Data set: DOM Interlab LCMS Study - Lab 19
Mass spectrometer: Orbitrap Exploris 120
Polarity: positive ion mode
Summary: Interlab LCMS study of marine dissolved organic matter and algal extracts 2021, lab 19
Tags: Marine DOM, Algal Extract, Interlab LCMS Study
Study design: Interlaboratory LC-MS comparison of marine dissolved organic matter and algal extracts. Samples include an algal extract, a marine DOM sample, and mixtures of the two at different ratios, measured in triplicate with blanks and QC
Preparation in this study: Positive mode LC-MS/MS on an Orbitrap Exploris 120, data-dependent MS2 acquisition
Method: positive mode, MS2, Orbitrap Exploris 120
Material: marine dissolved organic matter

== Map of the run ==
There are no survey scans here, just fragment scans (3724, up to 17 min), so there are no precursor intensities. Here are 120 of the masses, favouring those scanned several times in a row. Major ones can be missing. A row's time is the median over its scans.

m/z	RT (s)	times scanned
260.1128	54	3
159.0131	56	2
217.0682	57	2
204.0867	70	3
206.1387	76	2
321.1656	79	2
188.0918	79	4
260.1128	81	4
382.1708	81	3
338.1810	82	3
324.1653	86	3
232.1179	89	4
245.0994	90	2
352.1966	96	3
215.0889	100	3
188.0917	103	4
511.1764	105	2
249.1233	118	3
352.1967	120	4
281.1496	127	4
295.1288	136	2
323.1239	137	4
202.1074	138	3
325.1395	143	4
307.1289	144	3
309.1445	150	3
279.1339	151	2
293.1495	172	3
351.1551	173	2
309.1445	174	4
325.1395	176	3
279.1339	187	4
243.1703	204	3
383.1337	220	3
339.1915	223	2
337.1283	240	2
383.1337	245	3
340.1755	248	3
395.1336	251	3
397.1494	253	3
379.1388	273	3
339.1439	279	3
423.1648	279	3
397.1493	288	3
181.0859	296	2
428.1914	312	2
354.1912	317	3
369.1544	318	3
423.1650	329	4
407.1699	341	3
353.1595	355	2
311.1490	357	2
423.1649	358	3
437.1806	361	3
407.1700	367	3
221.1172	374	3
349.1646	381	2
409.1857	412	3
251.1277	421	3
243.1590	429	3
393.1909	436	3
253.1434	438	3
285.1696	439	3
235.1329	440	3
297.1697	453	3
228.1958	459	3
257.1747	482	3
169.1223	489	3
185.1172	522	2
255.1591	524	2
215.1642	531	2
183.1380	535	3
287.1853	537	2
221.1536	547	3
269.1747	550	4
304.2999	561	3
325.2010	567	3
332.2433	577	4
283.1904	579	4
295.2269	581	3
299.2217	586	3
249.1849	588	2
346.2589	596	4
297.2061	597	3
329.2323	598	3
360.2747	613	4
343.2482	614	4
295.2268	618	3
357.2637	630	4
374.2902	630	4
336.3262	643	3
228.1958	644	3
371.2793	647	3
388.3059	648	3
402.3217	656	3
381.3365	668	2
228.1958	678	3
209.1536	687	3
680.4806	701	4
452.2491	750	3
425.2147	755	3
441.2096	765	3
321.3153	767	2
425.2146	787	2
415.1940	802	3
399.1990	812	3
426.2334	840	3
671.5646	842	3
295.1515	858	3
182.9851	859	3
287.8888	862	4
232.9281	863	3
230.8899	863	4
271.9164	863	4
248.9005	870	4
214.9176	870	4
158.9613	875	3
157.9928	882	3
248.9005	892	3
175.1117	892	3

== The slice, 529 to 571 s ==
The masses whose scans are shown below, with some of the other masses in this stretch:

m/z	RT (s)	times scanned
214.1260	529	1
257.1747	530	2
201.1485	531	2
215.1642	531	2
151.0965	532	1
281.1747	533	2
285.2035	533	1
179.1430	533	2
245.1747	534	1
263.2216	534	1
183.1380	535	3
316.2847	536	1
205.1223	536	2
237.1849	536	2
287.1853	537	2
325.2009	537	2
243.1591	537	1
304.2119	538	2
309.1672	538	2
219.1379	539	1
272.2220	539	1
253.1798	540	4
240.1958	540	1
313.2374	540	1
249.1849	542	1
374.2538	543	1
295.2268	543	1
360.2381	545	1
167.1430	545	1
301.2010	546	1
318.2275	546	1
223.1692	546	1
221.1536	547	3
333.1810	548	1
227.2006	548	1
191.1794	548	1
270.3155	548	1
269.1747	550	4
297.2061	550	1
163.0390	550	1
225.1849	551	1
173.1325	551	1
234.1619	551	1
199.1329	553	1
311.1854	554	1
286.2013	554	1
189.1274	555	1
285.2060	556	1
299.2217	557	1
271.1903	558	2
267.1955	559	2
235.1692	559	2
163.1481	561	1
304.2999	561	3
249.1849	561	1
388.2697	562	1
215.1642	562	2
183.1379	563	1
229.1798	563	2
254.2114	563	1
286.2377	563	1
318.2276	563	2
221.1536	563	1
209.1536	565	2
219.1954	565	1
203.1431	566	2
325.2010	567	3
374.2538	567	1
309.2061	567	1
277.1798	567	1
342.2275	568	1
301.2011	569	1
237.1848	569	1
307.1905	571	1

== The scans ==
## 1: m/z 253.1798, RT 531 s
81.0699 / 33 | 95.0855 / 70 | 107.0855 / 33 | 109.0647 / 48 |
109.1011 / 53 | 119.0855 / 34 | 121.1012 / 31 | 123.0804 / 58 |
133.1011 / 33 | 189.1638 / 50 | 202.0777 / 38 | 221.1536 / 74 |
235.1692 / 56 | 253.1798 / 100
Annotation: Ion formula C15H25O3+; adduct and structure open.
Annotated peaks: 81.0699 C6H9+; 95.0855 C7H11+; 107.0855 C8H11+; 109.0647 C7H9O+; 109.1011 C8H13+; 119.0855 C9H11+; 133.1011 C10H13+; 189.1638 C14H21+ (loss of CH2O2 + H2O); 221.1536 C14H21O2+ (loss of CH4O); 235.1692 C15H23O2+ (loss of H2O); 253.1798 precursor

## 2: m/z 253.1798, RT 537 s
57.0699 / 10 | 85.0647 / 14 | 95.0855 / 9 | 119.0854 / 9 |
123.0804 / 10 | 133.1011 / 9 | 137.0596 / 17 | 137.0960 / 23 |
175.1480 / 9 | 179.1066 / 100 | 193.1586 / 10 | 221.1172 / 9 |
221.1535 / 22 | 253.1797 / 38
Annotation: Ion formula C15H25O3+; adduct and structure open.
Annotated peaks: 57.0699 C4H9+; 85.0647 C5H9O+; 95.0855 C7H11+; 119.0854 C9H11+; 133.1011 C10H13+; 137.0596 C8H9O2+; 175.1480 C13H19+ (loss of C2H6O3); 179.1066 C11H15O2+ (loss of C4H10O); 193.1586 C13H21O+ (loss of C2H4O2); 221.1535 C14H21O2+ (loss of CH4O); 253.1797 precursor

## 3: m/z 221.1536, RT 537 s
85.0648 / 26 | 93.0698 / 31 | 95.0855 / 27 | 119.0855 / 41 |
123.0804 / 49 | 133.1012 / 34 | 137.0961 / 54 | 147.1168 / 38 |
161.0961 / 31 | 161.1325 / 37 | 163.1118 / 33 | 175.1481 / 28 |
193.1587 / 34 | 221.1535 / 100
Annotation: Ion formula C14H21O2+; adduct and structure open.
Annotated peaks: 85.0648 C5H9O+; 93.0698 C7H9+; 95.0855 C7H11+; 119.0855 C9H11+; 133.1012 C10H13+ (loss of C4H8O2); 147.1168 C11H15+ (loss of C3H6O2); 161.0961 C11H13O+ (loss of C3H8O); 161.1325 C12H17+ (loss of C2H4O2); 163.1118 C11H15O+ (loss of C3H6O); 175.1481 C13H19+ (loss of CH2O2); 193.1587 C13H21O+ (loss of CO); 221.1535 precursor

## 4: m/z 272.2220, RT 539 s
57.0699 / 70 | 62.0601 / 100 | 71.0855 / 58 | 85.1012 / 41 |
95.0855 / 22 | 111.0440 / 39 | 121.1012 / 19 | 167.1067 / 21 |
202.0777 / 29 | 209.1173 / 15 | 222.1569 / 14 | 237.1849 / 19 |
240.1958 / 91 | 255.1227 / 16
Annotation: Ion formula C15H30NO3+; adduct and structure open.
Annotated peaks: 57.0699 C4H9+; 71.0855 C5H11+; 85.1012 C6H13+; 95.0855 C7H11+; 111.0440 C6H7O2+; 237.1849 C15H25O2+ (loss of H2O + NH3); 240.1958 C14H26NO2+ (loss of CH4O)

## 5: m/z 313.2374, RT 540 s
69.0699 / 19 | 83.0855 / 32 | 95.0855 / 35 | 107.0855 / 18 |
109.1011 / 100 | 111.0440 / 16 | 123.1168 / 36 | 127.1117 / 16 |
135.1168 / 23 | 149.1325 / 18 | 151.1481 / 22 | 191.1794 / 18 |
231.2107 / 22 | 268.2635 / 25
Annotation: Ion formula C18H33O4+; adduct and structure open.
Annotated peaks: 69.0699 C5H9+; 83.0855 C6H11+; 95.0855 C7H11+; 107.0855 C8H11+; 109.1011 C8H13+; 111.0440 C6H7O2+; 123.1168 C9H15+; 127.1117 C8H15O+; 135.1168 C10H15+; 149.1325 C11H17+; 151.1481 C11H19+; 191.1794 C14H23+; 231.2107 C17H27+

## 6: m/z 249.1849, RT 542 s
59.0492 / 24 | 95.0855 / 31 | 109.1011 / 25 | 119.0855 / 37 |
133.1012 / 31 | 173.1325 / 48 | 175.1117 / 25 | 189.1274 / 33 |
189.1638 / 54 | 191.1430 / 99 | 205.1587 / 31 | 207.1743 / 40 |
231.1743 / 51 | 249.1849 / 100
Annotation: Ion formula C16H25O2+; adduct and structure open.
Annotated peaks: 59.0492 C3H7O+; 95.0855 C7H11+; 109.1011 C8H13+; 119.0855 C9H11+; 133.1012 C10H13+; 173.1325 C13H17+ (loss of C3H8O2); 175.1117 C12H15O+ (loss of C4H10O); 189.1274 C13H17O+ (loss of C3H8O); 189.1638 C14H21+ (loss of C2H4O2); 191.1430 C13H19O+ (loss of C3H6O); 205.1587 C14H21O+ (loss of C2H4O); 207.1743 C14H23O+ (loss of C2H2O); 231.1743 C16H23O+ (loss of H2O); 249.1849 precursor

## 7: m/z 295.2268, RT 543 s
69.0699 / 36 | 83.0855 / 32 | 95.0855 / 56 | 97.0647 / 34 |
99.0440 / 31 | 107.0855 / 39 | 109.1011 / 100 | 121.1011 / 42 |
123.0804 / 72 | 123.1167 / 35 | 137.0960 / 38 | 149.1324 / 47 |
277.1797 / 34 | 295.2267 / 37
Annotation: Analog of FA 18:4; mass difference +18.0106, +H2O. Ion formula C18H31O3+. The formula is firmer than the structure.
Annotated peaks: 69.0699 C5H9+; 83.0855 C6H11+; 95.0855 C7H11+; 97.0647 C6H9O+; 99.0440 C5H7O2+; 107.0855 C8H11+; 109.1011 C8H13+; 123.1167 C9H15+; 149.1324 C11H17+; 295.2267 precursor

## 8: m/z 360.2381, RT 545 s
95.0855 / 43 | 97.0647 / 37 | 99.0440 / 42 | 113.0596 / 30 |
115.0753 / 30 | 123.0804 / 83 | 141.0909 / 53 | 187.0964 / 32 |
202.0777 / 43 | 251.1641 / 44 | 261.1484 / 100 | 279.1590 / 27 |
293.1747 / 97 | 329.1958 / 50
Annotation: Likely formula C18H30O6 ([M+NH4]+, ion C18H34NO6+).
Annotated peaks: 95.0855 C7H11+; 97.0647 C6H9O+; 99.0440 C5H7O2+; 113.0596 C6H9O2+; 115.0753 C6H11O2+; 141.0909 C8H13O2+; 187.0964 C9H15O4+; 251.1641 C15H23O3+; 261.1484 C16H21O3+; 279.1590 C16H23O4+; 293.1747 C17H25O4+; 329.1958 C17H29O6+ (loss of CH5N)

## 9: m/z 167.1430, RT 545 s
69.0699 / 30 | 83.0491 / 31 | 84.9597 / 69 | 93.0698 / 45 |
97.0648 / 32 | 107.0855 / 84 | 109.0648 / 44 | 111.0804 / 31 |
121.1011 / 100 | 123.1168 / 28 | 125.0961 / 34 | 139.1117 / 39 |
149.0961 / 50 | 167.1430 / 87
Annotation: Ion formula C11H19O+; adduct and structure open.
Annotated peaks: 69.0699 C5H9+ (loss of C6H10O); 83.0491 C5H7O+ (loss of C6H12); 93.0698 C7H9+ (loss of C4H10O); 97.0648 C6H9O+ (loss of C5H10); 107.0855 C8H11+ (loss of C3H8O); 109.0648 C7H9O+ (loss of C4H10); 111.0804 C7H11O+ (loss of C4H8); 123.1168 C9H15+ (loss of C2H4O); 125.0961 C8H13O+ (loss of C3H6); 139.1117 C9H15O+ (loss of C2H4); 167.1430 precursor

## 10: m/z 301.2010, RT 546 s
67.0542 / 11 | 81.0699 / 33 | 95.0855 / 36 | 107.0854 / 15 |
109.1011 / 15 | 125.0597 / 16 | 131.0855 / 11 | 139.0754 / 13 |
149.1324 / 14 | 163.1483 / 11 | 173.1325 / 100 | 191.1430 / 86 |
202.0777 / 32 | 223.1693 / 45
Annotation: Likely formula C16H28O5 ([M+H]+, ion C16H29O5+).
Annotated peaks: 67.0542 C5H7+; 81.0699 C6H9+; 95.0855 C7H11+; 107.0854 C8H11+; 109.1011 C8H13+; 125.0597 C7H9O2+; 131.0855 C10H11+; 139.0754 C8H11O2+; 149.1324 C11H17+; 163.1483 C12H19+; 173.1325 C13H17+; 191.1430 C13H19O+; 223.1693 C14H23O2+ (loss of C2H6O3)

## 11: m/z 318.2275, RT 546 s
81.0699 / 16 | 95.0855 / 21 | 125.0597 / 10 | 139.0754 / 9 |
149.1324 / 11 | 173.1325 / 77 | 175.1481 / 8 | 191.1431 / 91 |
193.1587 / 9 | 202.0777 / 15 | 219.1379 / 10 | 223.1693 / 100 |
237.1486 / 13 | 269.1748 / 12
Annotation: Appears at about the same time as scan 10, and the two masses fit one molecule, C16H28O5, as [M+H]+ there and [M+NH4]+ here. That would make the ion C16H32NO5+.
Annotated peaks: 81.0699 C6H9+; 95.0855 C7H11+; 125.0597 C7H9O2+; 139.0754 C8H11O2+; 149.1324 C11H17+; 173.1325 C13H17+; 175.1481 C13H19+; 191.1431 C13H19O+; 193.1587 C13H21O+; 219.1379 C14H19O2+; 223.1693 C14H23O2+; 237.1486 C14H21O3+; 269.1748 C15H25O4+

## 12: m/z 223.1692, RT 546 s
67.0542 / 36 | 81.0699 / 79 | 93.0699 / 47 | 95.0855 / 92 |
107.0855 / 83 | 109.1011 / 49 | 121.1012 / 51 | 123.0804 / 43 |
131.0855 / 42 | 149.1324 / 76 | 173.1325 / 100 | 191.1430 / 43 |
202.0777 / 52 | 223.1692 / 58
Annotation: Ion formula C14H23O2+; adduct and structure open.
Annotated peaks: 67.0542 C5H7+; 81.0699 C6H9+; 93.0699 C7H9+; 95.0855 C7H11+; 107.0855 C8H11+; 109.1011 C8H13+; 149.1324 C11H17+ (loss of C3H6O2); 173.1325 C13H17+; 191.1430 C13H19O+ (loss of CH4O); 223.1692 precursor

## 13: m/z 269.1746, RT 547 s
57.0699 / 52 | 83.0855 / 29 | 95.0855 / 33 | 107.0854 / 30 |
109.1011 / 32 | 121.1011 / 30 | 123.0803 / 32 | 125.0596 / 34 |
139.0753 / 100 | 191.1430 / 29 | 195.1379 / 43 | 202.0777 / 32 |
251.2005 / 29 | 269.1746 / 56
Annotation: Ion formula C15H25O4+; adduct and structure open.
Annotated peaks: 57.0699 C4H9+; 83.0855 C6H11+; 95.0855 C7H11+; 107.0854 C8H11+; 109.1011 C8H13+; 125.0596 C7H9O2+; 139.0753 C8H11O2+; 191.1430 C13H19O+ (loss of C2H6O3); 195.1379 C12H19O2+ (loss of C3H6O2); 269.1746 precursor

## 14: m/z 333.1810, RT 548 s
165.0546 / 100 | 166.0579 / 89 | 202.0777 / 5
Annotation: Isoxaben, CCC(C)(CC)c1cc(NC(=O)c2c(OC)cccc2OC)on1; C18H24N2O4, [M+H]+. No standard was run.
Chance of each structure for C18H24N2O4 [M+H]+: Isoxaben, CCC(C)(CC)c1cc(NC(=O)c2c(OC)cccc2OC)on1 0.94; other 0.06
Annotated peaks: 165.0546 C9H9O3+ (*C(=O)c1c(OC)cccc1OC)

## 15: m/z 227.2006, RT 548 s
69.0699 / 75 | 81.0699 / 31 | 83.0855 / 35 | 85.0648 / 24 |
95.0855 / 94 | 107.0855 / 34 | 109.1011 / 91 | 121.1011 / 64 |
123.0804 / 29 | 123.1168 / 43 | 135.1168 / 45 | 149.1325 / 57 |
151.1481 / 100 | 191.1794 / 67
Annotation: Likely formula C14H26O2 ([M+H]+, ion C14H27O2+).
Annotated peaks: 69.0699 C5H9+; 81.0699 C6H9+; 83.0855 C6H11+; 85.0648 C5H9O+; 95.0855 C7H11+; 107.0855 C8H11+; 109.1011 C8H13+; 123.1168 C9H15+; 149.1325 C11H17+; 151.1481 C11H19+ (loss of C3H8O2); 191.1794 C14H23+ (loss of 2 H2O)

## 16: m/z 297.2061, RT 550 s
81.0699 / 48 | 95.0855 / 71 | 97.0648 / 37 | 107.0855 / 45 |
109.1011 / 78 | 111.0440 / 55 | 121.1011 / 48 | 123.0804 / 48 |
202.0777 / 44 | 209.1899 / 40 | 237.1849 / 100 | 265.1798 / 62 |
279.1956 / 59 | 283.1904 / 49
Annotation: Ion formula C17H29O4+; adduct and structure open.
Annotated peaks: 81.0699 C6H9+; 95.0855 C7H11+; 97.0648 C6H9O+; 107.0855 C8H11+; 109.1011 C8H13+; 111.0440 C6H7O2+; 209.1899 C14H25O+ (loss of C3H4O3); 237.1849 C15H25O2+ (loss of C2H4O2); 265.1798 C16H25O3+ (loss of CH4O); 279.1956 C17H27O3+ (loss of H2O); 283.1904 C16H27O4+ (loss of CH2)

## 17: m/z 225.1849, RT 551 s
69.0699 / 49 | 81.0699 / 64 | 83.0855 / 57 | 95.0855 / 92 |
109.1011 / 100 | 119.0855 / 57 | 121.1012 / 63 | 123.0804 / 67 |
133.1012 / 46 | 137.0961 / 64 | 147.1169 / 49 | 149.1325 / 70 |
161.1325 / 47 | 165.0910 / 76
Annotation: Ion formula C14H25O2+; adduct and structure open.
Annotated peaks: 69.0699 C5H9+; 81.0699 C6H9+; 83.0855 C6H11+; 95.0855 C7H11+; 109.1011 C8H13+; 119.0855 C9H11+; 147.1169 C11H15+; 149.1325 C11H17+ (loss of C3H8O2); 161.1325 C12H17+

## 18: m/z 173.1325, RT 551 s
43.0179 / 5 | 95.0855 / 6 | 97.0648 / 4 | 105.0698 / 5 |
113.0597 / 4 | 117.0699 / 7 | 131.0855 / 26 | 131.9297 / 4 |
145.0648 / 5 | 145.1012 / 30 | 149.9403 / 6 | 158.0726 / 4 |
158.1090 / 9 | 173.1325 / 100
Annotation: Ion formula C13H17+; adduct and structure open.
Annotated peaks: 95.0855 C7H11+ (loss of C6H6); 105.0698 C8H9+ (loss of C5H8); 117.0699 C9H9+ (loss of C4H8); 131.0855 C10H11+ (loss of C3H6); 145.1012 C11H13+ (loss of C2H4); 158.1090 C12H14+•; 173.1325 precursor

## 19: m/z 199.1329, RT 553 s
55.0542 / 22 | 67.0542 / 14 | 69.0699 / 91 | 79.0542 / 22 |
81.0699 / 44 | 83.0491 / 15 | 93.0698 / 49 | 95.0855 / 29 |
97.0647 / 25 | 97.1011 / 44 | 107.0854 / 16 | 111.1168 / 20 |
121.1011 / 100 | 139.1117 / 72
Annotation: Ion formula C11H19O3+; adduct and structure open.
Annotated peaks: 55.0542 C4H7+; 67.0542 C5H7+; 69.0699 C5H9+; 79.0542 C6H7+; 81.0699 C6H9+; 83.0491 C5H7O+; 93.0698 C7H9+; 95.0855 C7H11+; 97.0647 C6H9O+; 97.1011 C7H13+; 107.0854 C8H11+ (loss of C3H8O3); 111.1168 C8H15+ (loss of C3H4O3); 139.1117 C9H15O+ (loss of C2H4O2)

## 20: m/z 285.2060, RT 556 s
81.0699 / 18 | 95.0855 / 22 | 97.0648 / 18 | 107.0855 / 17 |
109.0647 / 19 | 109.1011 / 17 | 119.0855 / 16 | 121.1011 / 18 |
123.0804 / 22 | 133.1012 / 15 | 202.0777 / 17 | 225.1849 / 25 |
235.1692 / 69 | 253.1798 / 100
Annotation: Likely formula C16H28O4 ([M+H]+, ion C16H29O4+).
Annotated peaks: 81.0699 C6H9+; 95.0855 C7H11+; 97.0648 C6H9O+; 107.0855 C8H11+; 109.0647 C7H9O+; 109.1011 C8H13+; 119.0855 C9H11+; 133.1012 C10H13+; 225.1849 C14H25O2+ (loss of C2H4O2); 235.1692 C15H23O2+; 253.1798 C15H25O3+ (loss of CH4O)

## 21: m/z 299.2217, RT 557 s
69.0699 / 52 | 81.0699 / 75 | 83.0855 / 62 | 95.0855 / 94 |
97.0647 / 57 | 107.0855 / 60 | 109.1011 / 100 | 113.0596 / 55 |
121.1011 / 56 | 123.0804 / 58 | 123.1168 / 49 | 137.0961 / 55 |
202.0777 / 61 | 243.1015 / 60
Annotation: Likely formula C17H30O4 ([M+H]+, ion C17H31O4+).
Annotated peaks: 69.0699 C5H9+; 81.0699 C6H9+; 83.0855 C6H11+; 95.0855 C7H11+; 97.0647 C6H9O+; 107.0855 C8H11+; 109.1011 C8H13+; 113.0596 C6H9O2+; 123.1168 C9H15+

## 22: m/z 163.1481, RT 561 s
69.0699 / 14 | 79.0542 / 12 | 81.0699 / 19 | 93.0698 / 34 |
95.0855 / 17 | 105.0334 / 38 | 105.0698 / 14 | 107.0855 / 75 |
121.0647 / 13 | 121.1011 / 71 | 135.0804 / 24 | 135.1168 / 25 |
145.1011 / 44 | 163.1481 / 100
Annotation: Ion formula C12H19+; adduct and structure open.
Annotated peaks: 69.0699 C5H9+ (loss of C7H10); 79.0542 C6H7+ (loss of C6H12); 81.0699 C6H9+ (loss of C6H10); 93.0698 C7H9+ (loss of C5H10); 95.0855 C7H11+ (loss of C5H8); 105.0698 C8H9+ (loss of C4H10); 107.0855 C8H11+ (loss of C4H8); 135.1168 C10H15+ (loss of C2H4); 163.1481 precursor

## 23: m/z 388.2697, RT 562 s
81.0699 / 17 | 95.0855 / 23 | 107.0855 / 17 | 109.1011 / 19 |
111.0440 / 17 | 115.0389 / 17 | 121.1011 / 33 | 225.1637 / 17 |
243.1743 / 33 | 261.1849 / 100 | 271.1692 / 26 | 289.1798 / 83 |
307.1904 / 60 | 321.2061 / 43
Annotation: Likely formula C20H34O6 ([M+NH4]+, ion C20H38NO6+).
Annotated peaks: 81.0699 C6H9+; 95.0855 C7H11+; 107.0855 C8H11+; 109.1011 C8H13+; 111.0440 C6H7O2+; 115.0389 C5H7O3+; 225.1637 C17H21+; 243.1743 C17H23O+; 261.1849 C17H25O2+; 271.1692 C18H23O2+; 289.1798 C18H25O3+; 307.1904 C18H27O4+; 321.2061 C19H29O4+

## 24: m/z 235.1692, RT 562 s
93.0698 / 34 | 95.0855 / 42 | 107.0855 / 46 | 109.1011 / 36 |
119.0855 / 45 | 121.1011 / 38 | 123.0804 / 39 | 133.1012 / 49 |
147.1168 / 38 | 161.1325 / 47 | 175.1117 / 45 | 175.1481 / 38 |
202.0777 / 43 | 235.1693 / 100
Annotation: Ion formula C15H23O2+; adduct and structure open.
Annotated peaks: 93.0698 C7H9+; 95.0855 C7H11+; 107.0855 C8H11+; 109.1011 C8H13+; 119.0855 C9H11+; 133.1012 C10H13+; 147.1168 C11H15+ (loss of C4H8O2); 161.1325 C12H17+ (loss of C3H6O2); 175.1117 C12H15O+ (loss of C3H8O); 175.1481 C13H19+ (loss of C2H4O2); 235.1693 precursor

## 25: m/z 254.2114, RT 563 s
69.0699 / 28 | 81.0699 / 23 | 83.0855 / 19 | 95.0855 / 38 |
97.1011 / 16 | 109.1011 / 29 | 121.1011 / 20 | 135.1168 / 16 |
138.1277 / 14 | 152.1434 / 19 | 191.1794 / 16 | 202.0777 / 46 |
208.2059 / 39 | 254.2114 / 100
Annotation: Ion formula C15H28NO2+; adduct and structure open.
Annotated peaks: 69.0699 C5H9+; 81.0699 C6H9+; 83.0855 C6H11+; 95.0855 C7H11+; 97.1011 C7H13+; 109.1011 C8H13+; 135.1168 C10H15+; 138.1277 C9H16N+; 152.1434 C10H18N+; 191.1794 C14H23+ (loss of CH5NO2); 208.2059 C14H26N+ (loss of CH2O2); 254.2114 precursor

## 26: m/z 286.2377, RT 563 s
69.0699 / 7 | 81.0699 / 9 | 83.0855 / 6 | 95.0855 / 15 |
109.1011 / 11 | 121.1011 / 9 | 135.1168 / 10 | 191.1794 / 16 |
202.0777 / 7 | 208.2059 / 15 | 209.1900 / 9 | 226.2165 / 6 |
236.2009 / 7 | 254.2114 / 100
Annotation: Likely formula C16H31NO3 ([M+H]+, ion C16H32NO3+).
Annotated peaks: 69.0699 C5H9+; 81.0699 C6H9+; 83.0855 C6H11+; 95.0855 C7H11+; 109.1011 C8H13+; 135.1168 C10H15+; 191.1794 C14H23+; 208.2059 C14H26N+ (loss of C2H6O3); 209.1900 C14H25O+ (loss of C2H7NO2); 226.2165 C14H28NO+ (loss of C2H4O2); 236.2009 C15H26NO+; 254.2114 C15H28NO2+ (loss of CH4O)

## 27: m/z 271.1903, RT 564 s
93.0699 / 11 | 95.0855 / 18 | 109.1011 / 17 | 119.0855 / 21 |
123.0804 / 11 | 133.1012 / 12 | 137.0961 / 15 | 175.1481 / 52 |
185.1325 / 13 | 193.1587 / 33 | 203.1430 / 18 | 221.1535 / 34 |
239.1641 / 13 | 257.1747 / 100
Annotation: A weak lead: FA 14:2;O2 methyl ester, C15H26O4, [M+H]+.
Annotated peaks: 93.0699 C7H9+; 95.0855 C7H11+; 109.1011 C8H13+; 119.0855 C9H11+; 133.1012 C10H13+; 175.1481 C13H19+; 185.1325 C14H17+; 193.1587 C13H21O+ (loss of C2H6O3); 203.1430 C14H19O+; 221.1535 C14H21O2+; 239.1641 C14H23O3+ (loss of CH4O); 257.1747 C14H25O4+ (loss of CH2)

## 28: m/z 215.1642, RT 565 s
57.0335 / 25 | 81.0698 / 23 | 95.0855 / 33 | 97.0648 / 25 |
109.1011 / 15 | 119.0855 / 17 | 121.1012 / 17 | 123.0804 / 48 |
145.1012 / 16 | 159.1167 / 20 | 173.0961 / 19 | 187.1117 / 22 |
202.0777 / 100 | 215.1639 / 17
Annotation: Likely formula C12H22O3 ([M+H]+, ion C12H23O3+).

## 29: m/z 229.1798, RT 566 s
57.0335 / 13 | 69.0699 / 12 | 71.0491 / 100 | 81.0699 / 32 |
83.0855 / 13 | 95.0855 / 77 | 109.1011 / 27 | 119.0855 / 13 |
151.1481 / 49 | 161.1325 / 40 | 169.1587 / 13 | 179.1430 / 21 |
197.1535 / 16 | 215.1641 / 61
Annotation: Likely formula C13H24O3 ([M+H]+, ion C13H25O3+).
Annotated peaks: 57.0335 C3H5O+; 69.0699 C5H9+; 71.0491 C4H7O+; 81.0699 C6H9+; 83.0855 C6H11+; 95.0855 C7H11+; 109.1011 C8H13+; 119.0855 C9H11+; 151.1481 C11H19+ (loss of C2H6O3); 161.1325 C12H17+; 169.1587 C11H21O+ (loss of C2H4O2); 179.1430 C12H19O+; 197.1535 C12H21O2+ (loss of CH4O); 215.1641 C12H23O3+ (loss of CH2)

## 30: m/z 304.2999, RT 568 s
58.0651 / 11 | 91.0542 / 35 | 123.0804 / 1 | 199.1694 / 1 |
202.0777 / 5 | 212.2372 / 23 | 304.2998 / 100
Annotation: [M]+ of C21H38N: Benzododecinium, CCCCCCCCCCCC[N+](C)(C)Cc1ccccc1, or an isomer much like it.
Annotated peaks: 58.0651 C3H8N+; 91.0542 C7H7+; 212.2372 C14H30N+ (loss of C7H8); 304.2998 precursor

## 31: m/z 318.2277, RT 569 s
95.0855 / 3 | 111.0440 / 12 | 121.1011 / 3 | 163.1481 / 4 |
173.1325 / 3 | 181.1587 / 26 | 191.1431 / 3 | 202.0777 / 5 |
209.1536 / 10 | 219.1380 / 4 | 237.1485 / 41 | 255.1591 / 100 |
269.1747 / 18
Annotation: Likely formula C16H28O5 ([M+NH4]+, ion C16H32NO5+).
Annotated peaks: 111.0440 C6H7O2+; 163.1481 C12H19+; 181.1587 C12H21O+; 209.1536 C13H21O2+; 237.1485 C14H21O3+; 255.1591 C14H23O4+; 269.1747 C15H25O4+

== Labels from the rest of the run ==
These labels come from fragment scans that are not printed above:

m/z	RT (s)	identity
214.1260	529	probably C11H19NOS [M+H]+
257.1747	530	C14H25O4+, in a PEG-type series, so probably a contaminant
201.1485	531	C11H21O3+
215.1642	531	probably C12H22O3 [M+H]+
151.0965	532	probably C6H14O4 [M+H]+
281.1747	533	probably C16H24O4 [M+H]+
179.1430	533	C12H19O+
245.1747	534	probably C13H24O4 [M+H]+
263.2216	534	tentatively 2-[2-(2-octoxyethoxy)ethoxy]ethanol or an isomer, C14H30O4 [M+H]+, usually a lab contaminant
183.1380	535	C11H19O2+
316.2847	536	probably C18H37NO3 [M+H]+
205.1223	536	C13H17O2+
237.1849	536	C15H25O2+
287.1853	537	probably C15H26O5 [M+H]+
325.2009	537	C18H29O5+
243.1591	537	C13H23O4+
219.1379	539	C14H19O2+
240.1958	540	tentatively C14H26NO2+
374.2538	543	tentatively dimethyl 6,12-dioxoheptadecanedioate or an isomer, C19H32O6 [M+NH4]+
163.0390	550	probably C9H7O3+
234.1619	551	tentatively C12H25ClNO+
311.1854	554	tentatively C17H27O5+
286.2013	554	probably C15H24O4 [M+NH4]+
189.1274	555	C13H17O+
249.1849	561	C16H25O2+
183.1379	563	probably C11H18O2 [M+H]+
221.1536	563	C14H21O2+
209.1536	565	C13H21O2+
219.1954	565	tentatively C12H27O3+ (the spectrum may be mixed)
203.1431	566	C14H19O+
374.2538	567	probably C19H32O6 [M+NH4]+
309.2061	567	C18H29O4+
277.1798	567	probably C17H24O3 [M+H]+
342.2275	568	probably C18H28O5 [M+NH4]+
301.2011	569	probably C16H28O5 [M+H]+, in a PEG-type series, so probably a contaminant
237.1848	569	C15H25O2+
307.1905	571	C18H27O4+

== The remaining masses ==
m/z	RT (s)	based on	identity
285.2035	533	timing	probably [M+Na]+ of the molecule that gives 263.2216 (tentatively 2-[2-(2-octoxyethoxy)ethoxy]ethanol or an isomer), usually a lab contaminant
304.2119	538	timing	probably [M+NH4]+ of the molecule that gives 287.1853 (C15H26O5)
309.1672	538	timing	probably [M+Na]+ of the molecule that gives 287.1853 (C15H26O5)
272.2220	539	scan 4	C15H30NO3+
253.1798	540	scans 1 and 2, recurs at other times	C15H25O3+ (perhaps background, or a peak's tail)
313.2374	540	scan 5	C18H33O4+
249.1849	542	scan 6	C16H25O2+
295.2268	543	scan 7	C18H31O3+
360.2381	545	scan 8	probably C18H30O6 [M+NH4]+
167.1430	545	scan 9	C11H19O+
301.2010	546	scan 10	probably C16H28O5 [M+H]+, in a PEG-type series, so probably a contaminant
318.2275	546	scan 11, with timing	probably [M+NH4]+ of the molecule that gives 301.2010 (C16H28O5), in a PEG-type series, so probably a contaminant
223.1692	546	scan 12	C14H23O2+
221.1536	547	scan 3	C14H21O2+
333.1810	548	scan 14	Isoxaben, C18H24N2O4 [M+H]+
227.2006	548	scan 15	probably C14H26O2 [M+H]+
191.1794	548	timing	probably [M+H-2H2O]+ of the molecule that gives 227.2006 (C14H26O2)
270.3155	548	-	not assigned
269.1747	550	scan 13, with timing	probably [M+H]+ of the molecule that gives 286.2013 (C15H24O4)
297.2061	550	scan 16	C17H29O4+
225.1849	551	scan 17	C14H25O2+
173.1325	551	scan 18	C13H17+
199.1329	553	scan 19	C11H19O3+
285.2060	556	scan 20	probably C16H28O4 [M+H]+
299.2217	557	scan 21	probably C17H30O4 [M+H]+
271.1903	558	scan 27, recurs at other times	tentatively FA 14:2;O2 methyl ester, C15H26O4 [M+H]+ (perhaps background, or a peak's tail)
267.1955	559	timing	probably [M+H-H2O]+ of the molecule that gives 285.2060 (C16H28O4)
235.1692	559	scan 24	C15H23O2+
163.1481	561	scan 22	C12H19+
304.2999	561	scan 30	Benzododecinium or an isomer, C21H38N [M]+, usually a lab contaminant
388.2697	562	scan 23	probably C20H34O6 [M+NH4]+
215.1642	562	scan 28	probably C12H22O3 [M+H]+
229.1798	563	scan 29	probably C13H24O3 [M+H]+
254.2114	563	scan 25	C15H28NO2+
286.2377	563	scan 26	probably C16H31NO3 [M+H]+
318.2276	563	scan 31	probably C16H28O5 [M+NH4]+
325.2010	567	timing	probably [M+H]+ of the molecule that gives 342.2275 (C18H28O5)

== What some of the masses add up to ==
- At 534 s, 2 masses probably come from one molecule, tentatively 2-[2-(2-octoxyethoxy)ethoxy]ethanol or an isomer (C14H30O4), usually a lab contaminant: 263.2216 [M+H]+ and 285.2035 [M+Na]+.
- At 537 s, 3 masses probably come from one molecule, C15H26O5: 287.1853 [M+H]+, 309.1672 [M+Na]+ and 304.2119 [M+NH4]+.
- At 546 s, 2 masses probably come from one molecule, C16H28O5, in a PEG-type series, so probably a contaminant: 301.2010 [M+H]+ and 318.2275 [M+NH4]+.
- At 548 s, 2 masses probably come from one molecule, C14H26O2: 227.2006 [M+H]+ and 191.1794 [M+H-2H2O]+.
- At 554 s, 2 masses probably come from one molecule, C15H24O4: 286.2013 [M+NH4]+ and 269.1747 [M+H]+.
- At 556 s, 2 masses probably come from one molecule, C16H28O4: 285.2060 [M+H]+ and 267.1955 [M+H-H2O]+.
- At 568 s, 2 masses probably come from one molecule, C18H28O5: 342.2275 [M+NH4]+ and 325.2010 [M+H]+.